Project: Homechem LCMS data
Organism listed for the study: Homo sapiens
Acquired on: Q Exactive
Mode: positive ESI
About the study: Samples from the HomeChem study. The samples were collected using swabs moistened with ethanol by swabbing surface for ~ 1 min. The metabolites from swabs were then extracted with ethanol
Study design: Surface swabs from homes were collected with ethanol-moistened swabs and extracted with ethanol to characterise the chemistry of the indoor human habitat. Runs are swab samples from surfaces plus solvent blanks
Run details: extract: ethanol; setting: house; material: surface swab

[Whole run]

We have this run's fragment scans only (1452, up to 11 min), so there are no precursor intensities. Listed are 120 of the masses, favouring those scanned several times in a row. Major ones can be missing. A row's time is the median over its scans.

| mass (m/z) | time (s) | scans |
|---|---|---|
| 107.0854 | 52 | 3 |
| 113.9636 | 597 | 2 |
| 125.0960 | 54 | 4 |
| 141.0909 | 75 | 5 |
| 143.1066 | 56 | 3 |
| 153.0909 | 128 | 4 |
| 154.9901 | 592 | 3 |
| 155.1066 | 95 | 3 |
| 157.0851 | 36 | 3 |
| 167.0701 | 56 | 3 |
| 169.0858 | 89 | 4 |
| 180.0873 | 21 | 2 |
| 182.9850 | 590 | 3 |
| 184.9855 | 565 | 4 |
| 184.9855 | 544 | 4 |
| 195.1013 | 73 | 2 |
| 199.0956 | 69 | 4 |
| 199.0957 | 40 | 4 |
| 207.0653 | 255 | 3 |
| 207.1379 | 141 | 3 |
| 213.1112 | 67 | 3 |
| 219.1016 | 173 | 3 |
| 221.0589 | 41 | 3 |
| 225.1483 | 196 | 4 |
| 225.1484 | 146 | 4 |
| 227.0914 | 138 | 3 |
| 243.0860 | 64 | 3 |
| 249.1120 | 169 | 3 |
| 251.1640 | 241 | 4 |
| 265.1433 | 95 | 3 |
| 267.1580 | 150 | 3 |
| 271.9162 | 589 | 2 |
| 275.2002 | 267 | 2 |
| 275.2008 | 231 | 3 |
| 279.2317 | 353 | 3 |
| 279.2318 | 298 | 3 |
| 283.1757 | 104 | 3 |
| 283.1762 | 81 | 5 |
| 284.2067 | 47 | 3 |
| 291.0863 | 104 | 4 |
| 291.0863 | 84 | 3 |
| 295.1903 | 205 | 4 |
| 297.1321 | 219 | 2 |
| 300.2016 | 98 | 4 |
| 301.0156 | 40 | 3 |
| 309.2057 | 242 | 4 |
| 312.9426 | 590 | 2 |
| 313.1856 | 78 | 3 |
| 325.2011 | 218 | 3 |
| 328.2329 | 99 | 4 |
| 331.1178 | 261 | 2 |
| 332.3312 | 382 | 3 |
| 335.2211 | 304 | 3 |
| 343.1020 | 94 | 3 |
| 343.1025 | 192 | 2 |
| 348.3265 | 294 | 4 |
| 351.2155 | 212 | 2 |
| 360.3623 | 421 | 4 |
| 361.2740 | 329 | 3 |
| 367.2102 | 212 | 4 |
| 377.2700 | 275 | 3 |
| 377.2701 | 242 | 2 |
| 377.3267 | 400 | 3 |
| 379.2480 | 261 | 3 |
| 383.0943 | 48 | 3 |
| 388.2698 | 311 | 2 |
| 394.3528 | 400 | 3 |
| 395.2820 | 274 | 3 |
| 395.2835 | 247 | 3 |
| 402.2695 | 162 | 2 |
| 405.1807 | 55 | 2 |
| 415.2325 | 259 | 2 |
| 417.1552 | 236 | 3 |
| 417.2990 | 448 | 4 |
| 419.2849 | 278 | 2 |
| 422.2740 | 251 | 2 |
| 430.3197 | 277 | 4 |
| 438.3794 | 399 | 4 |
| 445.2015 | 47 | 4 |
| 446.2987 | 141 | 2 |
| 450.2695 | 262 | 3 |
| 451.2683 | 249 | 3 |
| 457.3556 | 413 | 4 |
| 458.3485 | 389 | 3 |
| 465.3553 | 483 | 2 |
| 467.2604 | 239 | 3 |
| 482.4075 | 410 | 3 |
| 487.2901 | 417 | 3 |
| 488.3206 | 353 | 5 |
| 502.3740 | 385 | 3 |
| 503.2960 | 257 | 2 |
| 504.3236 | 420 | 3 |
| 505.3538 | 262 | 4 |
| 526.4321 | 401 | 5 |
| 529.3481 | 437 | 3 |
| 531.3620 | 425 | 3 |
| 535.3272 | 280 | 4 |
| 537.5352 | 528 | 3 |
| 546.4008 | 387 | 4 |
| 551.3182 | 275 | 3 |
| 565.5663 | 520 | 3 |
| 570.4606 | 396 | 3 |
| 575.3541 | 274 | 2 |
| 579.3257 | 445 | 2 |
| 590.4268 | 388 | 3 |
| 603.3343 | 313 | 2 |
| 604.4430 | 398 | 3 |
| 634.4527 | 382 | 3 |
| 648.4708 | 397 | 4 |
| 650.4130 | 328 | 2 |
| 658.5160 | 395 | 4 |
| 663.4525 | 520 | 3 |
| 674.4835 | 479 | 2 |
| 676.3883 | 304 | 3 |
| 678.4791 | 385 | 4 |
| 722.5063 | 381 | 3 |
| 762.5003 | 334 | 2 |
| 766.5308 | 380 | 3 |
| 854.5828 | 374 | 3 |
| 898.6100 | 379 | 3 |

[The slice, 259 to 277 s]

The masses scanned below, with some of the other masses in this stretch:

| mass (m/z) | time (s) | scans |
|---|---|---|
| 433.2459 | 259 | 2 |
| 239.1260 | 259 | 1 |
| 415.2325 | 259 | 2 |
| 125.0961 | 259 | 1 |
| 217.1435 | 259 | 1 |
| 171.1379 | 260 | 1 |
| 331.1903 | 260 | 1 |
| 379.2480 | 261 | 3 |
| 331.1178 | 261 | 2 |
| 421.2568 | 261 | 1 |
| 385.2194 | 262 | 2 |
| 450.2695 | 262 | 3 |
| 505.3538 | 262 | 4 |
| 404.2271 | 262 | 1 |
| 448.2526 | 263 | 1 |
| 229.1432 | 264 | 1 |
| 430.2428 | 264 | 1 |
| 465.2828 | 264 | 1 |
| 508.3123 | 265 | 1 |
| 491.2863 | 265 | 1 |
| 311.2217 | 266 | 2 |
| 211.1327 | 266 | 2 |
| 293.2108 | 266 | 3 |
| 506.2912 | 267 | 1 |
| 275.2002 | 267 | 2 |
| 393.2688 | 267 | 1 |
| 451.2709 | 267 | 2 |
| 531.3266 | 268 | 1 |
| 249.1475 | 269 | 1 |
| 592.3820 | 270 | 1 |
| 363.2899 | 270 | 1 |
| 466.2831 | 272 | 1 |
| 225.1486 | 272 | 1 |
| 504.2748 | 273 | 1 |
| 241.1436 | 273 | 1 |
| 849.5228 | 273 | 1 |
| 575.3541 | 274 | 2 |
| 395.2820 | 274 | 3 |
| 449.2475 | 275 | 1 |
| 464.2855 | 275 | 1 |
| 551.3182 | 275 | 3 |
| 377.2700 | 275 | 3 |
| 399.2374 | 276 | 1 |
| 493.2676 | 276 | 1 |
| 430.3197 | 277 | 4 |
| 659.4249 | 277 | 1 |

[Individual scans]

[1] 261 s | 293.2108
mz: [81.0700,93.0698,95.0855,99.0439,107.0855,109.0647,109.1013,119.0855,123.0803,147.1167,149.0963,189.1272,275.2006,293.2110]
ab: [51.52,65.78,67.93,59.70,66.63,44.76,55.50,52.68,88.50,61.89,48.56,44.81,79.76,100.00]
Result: Composition C18H29O3+; not identified further. Likely class: Fatty Acyls.
Annotated peaks: 81.0700 C6H9+ | 93.0698 C7H9+ | 95.0855 C7H11+ | 99.0439 C5H7O2+ | 107.0855 C8H11+ | 109.0647 C7H9O+ | 109.1013 C8H13+ | 119.0855 C9H11+ | 123.0803 C8H11O+ | 147.1167 C11H15+ | 149.0963 C10H13O+ | 189.1272 C13H17O+ | 275.2006 C18H27O2+ loss of H2O | 293.2110 C18H29O3+ (precursor)

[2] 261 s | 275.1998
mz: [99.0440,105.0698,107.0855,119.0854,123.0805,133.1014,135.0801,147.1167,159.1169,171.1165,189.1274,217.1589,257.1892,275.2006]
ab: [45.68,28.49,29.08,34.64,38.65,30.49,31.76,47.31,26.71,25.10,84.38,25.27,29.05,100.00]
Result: Composition C18H27O2+; not identified further.
Annotated peaks: 99.0440 C5H7O2+ | 105.0698 C8H9+ | 107.0855 C8H11+ | 119.0854 C9H11+ | 123.0805 C8H11O+ | 133.1014 C10H13+ | 135.0801 C9H11O+ | 147.1167 C11H15+ | 159.1169 C12H15+ | 171.1165 C13H15+ | 189.1274 C13H17O+ loss of C5H10O | 217.1589 C15H21O+ loss of C3H6O | 257.1892 C18H25O+ loss of H2O | 275.2006 C18H27O2+ (precursor)

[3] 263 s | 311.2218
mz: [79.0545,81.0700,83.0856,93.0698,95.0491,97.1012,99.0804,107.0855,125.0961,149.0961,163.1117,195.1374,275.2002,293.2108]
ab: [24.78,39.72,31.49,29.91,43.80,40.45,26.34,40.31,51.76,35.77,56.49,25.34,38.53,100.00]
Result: Composition C18H31O4+; not identified further.
Annotated peaks: 79.0545 C6H7+ | 81.0700 C6H9+ | 83.0856 C6H11+ | 93.0698 C7H9+ | 95.0491 C6H7O+ | 97.1012 C7H13+ | 99.0804 C6H11O+ | 107.0855 C8H11+ | 125.0961 C8H13O+ | 149.0961 C10H13O+ | 163.1117 C11H15O+ | 195.1374 C12H19O2+ | 275.2002 C18H27O2+ loss of 2 H2O | 293.2108 C18H29O3+ loss of H2O

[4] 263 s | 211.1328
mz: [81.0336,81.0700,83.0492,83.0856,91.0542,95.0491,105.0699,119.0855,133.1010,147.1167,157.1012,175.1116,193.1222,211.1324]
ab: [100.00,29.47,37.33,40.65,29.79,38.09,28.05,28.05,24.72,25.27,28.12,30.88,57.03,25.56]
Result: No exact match. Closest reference: Brassylic acid, O=C(O)CCCCCCCCCCCC(=O)O ([M+H-H2O]+ 227.1642), shifted by -16.0313 (-CH4). That gives C12H19O3+. The formula is firmer than the structure.
Annotated peaks: 81.0336 C5H5O+ | 81.0700 C6H9+ | 83.0492 C5H7O+ | 83.0856 C6H11+ | 91.0542 C7H7+ | 95.0491 C6H7O+ | 105.0699 C8H9+ | 119.0855 C9H11+ loss of C3H8O3 | 133.1010 C10H13+ loss of C2H6O3 | 147.1167 C11H15+ loss of CH2O2 + H2O | 157.1012 C12H13+ loss of 3 H2O | 175.1116 C12H15O+ loss of 2 H2O | 193.1222 C12H17O2+ loss of H2O | 211.1324 C12H19O3+ (precursor)

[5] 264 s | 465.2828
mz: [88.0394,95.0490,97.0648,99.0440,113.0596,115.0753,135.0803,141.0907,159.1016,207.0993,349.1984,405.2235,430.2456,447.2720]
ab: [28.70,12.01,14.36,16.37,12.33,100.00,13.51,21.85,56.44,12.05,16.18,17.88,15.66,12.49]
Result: Mass differences fit H2O to 447.2720, H2O + NH3 to 430.2456. Low-mass fragments fit 159.1016 C8H15O3+, 135.0803 C9H11O+, 115.0753 C6H11O2+, 113.0596 C6H9O2+, 99.0440 C5H7O2+, 97.0648 C6H9O+, 95.0490 C6H7O+, 88.0394 C3H6NO2+. No confident formula. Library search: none.

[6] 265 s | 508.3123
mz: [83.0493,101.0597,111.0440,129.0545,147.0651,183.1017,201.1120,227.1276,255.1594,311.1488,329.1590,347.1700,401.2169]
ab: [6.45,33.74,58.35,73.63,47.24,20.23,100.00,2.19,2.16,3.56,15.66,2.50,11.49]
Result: Likely O=C(CCCCC(=O)OCCCCOC(=O)CCCCC(=O)OCCCCO)OCCCCO (C24H42O10, [M+NH4]+). Likely class: Carboxylic acids and derivatives.
Structure candidates for C24H42O10 [M+NH4]+, most likely first: 78% O=C(CCCCC(=O)OCCCCOC(=O)CCCCC(=O)OCCCCO)OCCCCO | 22% something else
Annotated peaks: 83.0493 C5H7O+ | 101.0597 C5H9O2+ | 111.0440 C6H7O2+ | 129.0545 C6H9O3+ | 147.0651 C6H11O4+ | 183.1017 C10H15O3+ | 201.1120 C10H17O4+

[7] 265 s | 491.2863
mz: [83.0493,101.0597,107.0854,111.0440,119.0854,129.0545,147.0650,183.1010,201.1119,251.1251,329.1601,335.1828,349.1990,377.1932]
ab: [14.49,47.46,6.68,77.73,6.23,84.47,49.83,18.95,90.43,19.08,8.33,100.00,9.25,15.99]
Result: Comes out with scan 6, and together they fit one molecule, C24H42O10, as [M+NH4]+ there and [M+H]+ here. The ion is then C24H43O10+.
Annotated peaks: 83.0493 C5H7O+ | 101.0597 C5H9O2+ | 107.0854 C8H11+ | 111.0440 C6H7O2+ | 119.0854 C9H11+ | 129.0545 C6H9O3+ | 147.0650 C6H11O4+ | 183.1010 C10H15O3+ | 201.1119 C10H17O4+ | 329.1601 C16H25O7+

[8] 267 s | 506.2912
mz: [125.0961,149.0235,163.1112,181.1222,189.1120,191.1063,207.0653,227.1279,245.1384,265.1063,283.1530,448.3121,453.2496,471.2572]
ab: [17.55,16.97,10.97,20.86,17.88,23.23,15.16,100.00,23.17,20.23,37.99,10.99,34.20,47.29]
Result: Low-mass fragments fit 125.0961 C8H13O+. Candidate ion formulas, none certain: C28H44NO5S+, score 0.09. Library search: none.

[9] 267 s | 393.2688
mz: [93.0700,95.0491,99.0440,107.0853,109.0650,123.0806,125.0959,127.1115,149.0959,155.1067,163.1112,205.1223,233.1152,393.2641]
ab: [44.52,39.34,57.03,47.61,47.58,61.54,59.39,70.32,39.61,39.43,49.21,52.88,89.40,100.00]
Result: Low-mass fragments fit 155.1067 C9H15O2+, 123.0806 C8H11O+, 109.0650 C7H9O+, 107.0853 C8H11+, 99.0440 C5H7O2+, 95.0491 C6H7O+, 93.0700 C7H9+. No confident formula. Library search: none.

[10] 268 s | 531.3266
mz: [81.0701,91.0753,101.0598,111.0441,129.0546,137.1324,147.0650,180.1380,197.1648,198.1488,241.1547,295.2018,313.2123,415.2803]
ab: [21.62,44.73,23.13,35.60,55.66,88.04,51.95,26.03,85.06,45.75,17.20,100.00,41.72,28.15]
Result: Ion formula probably C26H47N2O9+.
Annotated peaks: 81.0701 C6H9+ | 91.0753 C4H11O2+ | 101.0598 C5H9O2+ | 111.0441 C6H7O2+ | 129.0546 C6H9O3+ | 137.1324 C10H17+ | 147.0650 C6H11O4+ | 180.1380 C11H18NO+ | 197.1648 C11H21N2O+ | 198.1488 C11H20NO2+ | 241.1547 C12H21N2O3+ | 295.2018 C16H27N2O3+ | 313.2123 C16H29N2O4+ | 415.2803 C21H39N2O6+

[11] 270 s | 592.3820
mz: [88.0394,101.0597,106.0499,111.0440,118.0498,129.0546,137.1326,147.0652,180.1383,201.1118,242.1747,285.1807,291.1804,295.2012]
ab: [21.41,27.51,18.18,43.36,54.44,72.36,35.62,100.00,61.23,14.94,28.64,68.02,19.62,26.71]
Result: Low-mass fragments fit 137.1326 C10H17+, 129.0546 C6H9O3+, 118.0498 C4H8NO3+, 111.0440 C6H7O2+, 106.0499 C3H8NO3+, 101.0597 C5H9O2+, 88.0394 C3H6NO2+. No confident formula. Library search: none.

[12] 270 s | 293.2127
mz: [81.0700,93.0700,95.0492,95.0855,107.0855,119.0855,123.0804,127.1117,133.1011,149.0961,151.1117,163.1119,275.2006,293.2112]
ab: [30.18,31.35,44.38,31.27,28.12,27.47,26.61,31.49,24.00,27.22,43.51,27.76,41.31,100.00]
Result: Ion formula probably C18H29O3+.
Annotated peaks: 81.0700 C6H9+ | 93.0700 C7H9+ | 95.0492 C6H7O+ | 95.0855 C7H11+ | 107.0855 C8H11+ | 119.0855 C9H11+ | 123.0804 C8H11O+ | 127.1117 C8H15O+ | 133.1011 C10H13+ | 149.0961 C10H13O+ | 151.1117 C10H15O+ | 163.1119 C11H15O+ | 275.2006 C18H27O2+ loss of H2O | 293.2112 C18H29O3+ (precursor)

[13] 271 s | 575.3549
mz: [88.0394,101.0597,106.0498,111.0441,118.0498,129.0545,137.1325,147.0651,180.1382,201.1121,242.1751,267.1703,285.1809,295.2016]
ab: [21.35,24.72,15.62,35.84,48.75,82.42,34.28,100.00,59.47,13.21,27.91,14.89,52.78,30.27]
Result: Ion C28H51N2O10+, likely [M+H]+ of C28H50N2O10; structure open.
Annotated peaks: 88.0394 C3H6NO2+ | 101.0597 C5H9O2+ | 106.0498 C3H8NO3+ | 111.0441 C6H7O2+ | 118.0498 C4H8NO3+ | 129.0545 C6H9O3+ | 137.1325 C10H17+ | 147.0651 C6H11O4+ | 180.1382 C11H18NO+ | 201.1121 C10H17O4+ | 242.1751 C13H24NO3+ | 267.1703 C14H23N2O3+ | 285.1809 C14H25N2O4+ | 295.2016 C16H27N2O3+

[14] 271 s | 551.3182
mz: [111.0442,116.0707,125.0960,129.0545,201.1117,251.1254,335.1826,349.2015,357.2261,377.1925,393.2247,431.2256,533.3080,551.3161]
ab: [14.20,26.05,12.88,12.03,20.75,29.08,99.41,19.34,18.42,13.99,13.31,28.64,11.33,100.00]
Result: Ion formula probably C28H48NaO9+. This scan alone may not settle the call.
Annotated peaks: 111.0442 C6H7O2+ | 125.0960 C8H13O+ | 129.0545 C6H9O3+ | 201.1117 C10H17O4+ | 251.1254 C12H20NaO4+ | 335.1826 C17H28NaO5+ | 349.2015 C20H29O5+ | 377.1925 C19H30NaO6+ | 393.2247 C20H34NaO6+ | 533.3080 C28H46NaO8+ loss of H2O | 551.3161 C28H48NaO9+ (precursor)

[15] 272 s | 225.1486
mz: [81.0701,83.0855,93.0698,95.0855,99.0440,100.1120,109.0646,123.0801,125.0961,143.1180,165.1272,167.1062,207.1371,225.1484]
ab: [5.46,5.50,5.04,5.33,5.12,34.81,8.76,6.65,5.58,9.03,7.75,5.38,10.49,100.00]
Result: Ion C13H21O3+, likely [M+H]+ of C13H20O3; structure open.
Annotated peaks: 81.0701 C6H9+ | 83.0855 C6H11+ | 93.0698 C7H9+ | 95.0855 C7H11+ | 99.0440 C5H7O2+ | 109.0646 C7H9O+ | 123.0801 C8H11O+ | 125.0961 C8H13O+ | 165.1272 C11H17O+ loss of C2H4O2 | 167.1062 C10H15O2+ loss of C3H6O | 207.1371 C13H19O2+ loss of H2O | 225.1484 C13H21O3+ (precursor)

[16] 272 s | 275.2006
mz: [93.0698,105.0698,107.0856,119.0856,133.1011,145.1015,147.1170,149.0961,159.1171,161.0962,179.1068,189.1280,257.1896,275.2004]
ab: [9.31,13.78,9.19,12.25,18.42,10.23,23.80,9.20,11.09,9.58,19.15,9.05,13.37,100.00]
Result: Composition C18H27O2+; not identified further. Likely class: Fatty Acyls.
Annotated peaks: 93.0698 C7H9+ | 105.0698 C8H9+ | 107.0856 C8H11+ | 119.0856 C9H11+ | 133.1011 C10H13+ | 145.1015 C11H13+ | 147.1170 C11H15+ | 149.0961 C10H13O+ | 159.1171 C12H15+ | 161.0962 C11H13O+ | 179.1068 C11H15O2+ loss of C7H12 | 189.1280 C13H17O+ loss of C5H10O | 257.1896 C18H25O+ loss of H2O | 275.2004 C18H27O2+ (precursor)

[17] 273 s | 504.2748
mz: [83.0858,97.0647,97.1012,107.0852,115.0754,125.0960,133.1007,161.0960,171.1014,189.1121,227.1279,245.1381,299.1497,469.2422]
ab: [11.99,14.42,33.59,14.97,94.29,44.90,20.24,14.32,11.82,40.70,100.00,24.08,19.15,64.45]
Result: Low-mass fragments fit 133.1007 C10H13+, 115.0754 C6H11O2+, 107.0852 C8H11+, 97.1012 C7H13+, 97.0647 C6H9O+, 83.0858 C6H11+. No confident formula. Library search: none.

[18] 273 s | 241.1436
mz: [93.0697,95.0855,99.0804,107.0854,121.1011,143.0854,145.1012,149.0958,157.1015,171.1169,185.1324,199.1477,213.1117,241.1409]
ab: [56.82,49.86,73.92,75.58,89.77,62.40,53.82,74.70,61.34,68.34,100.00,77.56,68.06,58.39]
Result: Ion formula probably C13H21O4+. This scan alone may not settle the call.
Annotated peaks: 93.0697 C7H9+ | 95.0855 C7H11+ | 99.0804 C6H11O+ | 107.0854 C8H11+ | 121.1011 C9H13+ | 143.0854 C11H11+ | 145.1012 C11H13+ | 149.0958 C10H13O+ loss of C3H8O3 | 157.1015 C12H13+ | 213.1117 C11H17O4+ loss of C2H4 | 241.1409 C13H21O4+ (precursor)

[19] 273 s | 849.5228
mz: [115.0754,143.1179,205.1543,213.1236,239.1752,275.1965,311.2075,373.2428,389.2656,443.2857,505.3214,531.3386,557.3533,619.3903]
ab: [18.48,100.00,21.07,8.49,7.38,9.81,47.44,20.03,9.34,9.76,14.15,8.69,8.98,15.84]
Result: Low-mass fragments fit 143.1179 C7H15N2O+, 115.0754 C6H11O2+. No confident formula. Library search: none.

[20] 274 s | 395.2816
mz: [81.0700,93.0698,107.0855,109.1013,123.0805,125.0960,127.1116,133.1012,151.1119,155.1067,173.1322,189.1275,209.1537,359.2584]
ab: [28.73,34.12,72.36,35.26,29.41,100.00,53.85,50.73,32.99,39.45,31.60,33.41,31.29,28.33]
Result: Low-mass fragments fit 173.1322 C13H17+, 155.1067 C9H15O2+, 151.1119 C10H15O+, 133.1012 C10H13+, 127.1116 C8H15O+, 125.0960 C8H13O+, 123.0805 C8H11O+, 109.1013 C8H13+, 107.0855 C8H11+, 93.0698 C7H9+, 81.0700 C6H9+. Candidate ion formulas, none certain: C22H40N2O2P+, score 0.12; C20H43O5S+, score 0.11. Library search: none.

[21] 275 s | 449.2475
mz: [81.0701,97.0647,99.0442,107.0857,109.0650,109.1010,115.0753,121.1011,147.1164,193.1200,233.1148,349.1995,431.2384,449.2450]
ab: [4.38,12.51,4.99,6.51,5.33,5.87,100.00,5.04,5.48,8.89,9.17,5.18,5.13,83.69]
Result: Low-mass fragments fit 147.1164 C11H15+, 121.1011 C9H13+, 115.0753 C6H11O2+, 109.1010 C8H13+, 109.0650 C7H9O+, 107.0857 C8H11+, 97.0647 C6H9O+. No confident formula. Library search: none.

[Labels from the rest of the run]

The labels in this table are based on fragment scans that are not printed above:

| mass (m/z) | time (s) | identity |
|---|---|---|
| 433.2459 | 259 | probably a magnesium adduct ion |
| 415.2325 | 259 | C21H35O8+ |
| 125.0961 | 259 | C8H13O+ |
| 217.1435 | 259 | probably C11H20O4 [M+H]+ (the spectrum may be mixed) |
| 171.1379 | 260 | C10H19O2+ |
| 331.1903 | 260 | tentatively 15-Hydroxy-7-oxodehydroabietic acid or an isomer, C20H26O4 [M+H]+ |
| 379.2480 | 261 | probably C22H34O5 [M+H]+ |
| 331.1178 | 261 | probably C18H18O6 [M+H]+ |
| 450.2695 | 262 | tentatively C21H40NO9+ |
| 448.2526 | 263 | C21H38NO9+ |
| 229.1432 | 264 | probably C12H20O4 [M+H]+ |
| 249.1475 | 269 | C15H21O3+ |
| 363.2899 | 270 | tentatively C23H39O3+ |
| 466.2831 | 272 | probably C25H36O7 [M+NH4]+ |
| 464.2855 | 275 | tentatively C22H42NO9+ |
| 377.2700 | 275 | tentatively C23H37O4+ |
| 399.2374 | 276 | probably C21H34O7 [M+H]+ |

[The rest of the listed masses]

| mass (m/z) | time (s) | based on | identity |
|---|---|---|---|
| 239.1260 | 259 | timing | probably [M+Na]+ of the molecule that gives 217.1435 (C11H20O4) |
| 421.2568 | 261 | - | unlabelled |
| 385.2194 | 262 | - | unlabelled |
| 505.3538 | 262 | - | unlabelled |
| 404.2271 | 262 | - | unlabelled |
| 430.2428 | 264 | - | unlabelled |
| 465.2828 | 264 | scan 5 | unlabelled |
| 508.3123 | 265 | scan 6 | likely O=C(CCCCC(=O)OCCCCOC(=O)CCCCC(=O)OCCCCO)OCCCCO, C24H42O10 [M+NH4]+, usually a lab contaminant |
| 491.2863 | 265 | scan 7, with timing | probably [M+H]+ of the molecule that gives 508.3123 (C24H42O10), usually a lab contaminant |
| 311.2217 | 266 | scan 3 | C18H31O4+ |
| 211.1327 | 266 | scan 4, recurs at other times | C12H19O3+ (perhaps background, or a peak's tail) |
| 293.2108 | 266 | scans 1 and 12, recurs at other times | C18H29O3+ (perhaps background, or a peak's tail) |
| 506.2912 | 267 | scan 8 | unlabelled |
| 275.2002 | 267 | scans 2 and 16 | C18H27O2+ |
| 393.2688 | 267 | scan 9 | unlabelled |
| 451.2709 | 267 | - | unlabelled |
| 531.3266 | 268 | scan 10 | tentatively C26H47N2O9+ |
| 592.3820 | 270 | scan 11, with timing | probably [M+NH4]+ of the molecule that gives 575.3541 (C28H50N2O10) |
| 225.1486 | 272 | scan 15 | probably C13H20O3 [M+H]+ |
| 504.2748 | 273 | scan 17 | unlabelled |
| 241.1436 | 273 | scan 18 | tentatively C13H21O4+ |
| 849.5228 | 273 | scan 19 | unlabelled |
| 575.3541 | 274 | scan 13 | probably C28H50N2O10 [M+H]+ |
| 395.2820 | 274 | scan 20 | unlabelled |
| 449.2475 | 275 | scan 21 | unlabelled |
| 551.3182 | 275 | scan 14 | tentatively C28H48NaO9+ |
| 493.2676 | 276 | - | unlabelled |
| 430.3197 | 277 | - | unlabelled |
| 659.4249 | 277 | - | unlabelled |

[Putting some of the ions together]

- At 259 s, 2 masses probably come from one molecule, C11H20O4: 217.1435 [M+H]+ and 239.1260 [M+Na]+.
- At 265 s, 2 masses probably come from one molecule, likely O=C(CCCCC(=O)OCCCCOC(=O)CCCCC(=O)OCCCCO)OCCCCO (C24H42O10), usually a lab contaminant: 508.3123 [M+NH4]+ and 491.2863 [M+H]+.
- At 274 s, 2 masses probably come from one molecule, C28H50N2O10: 575.3541 [M+H]+ and 592.3820 [M+NH4]+.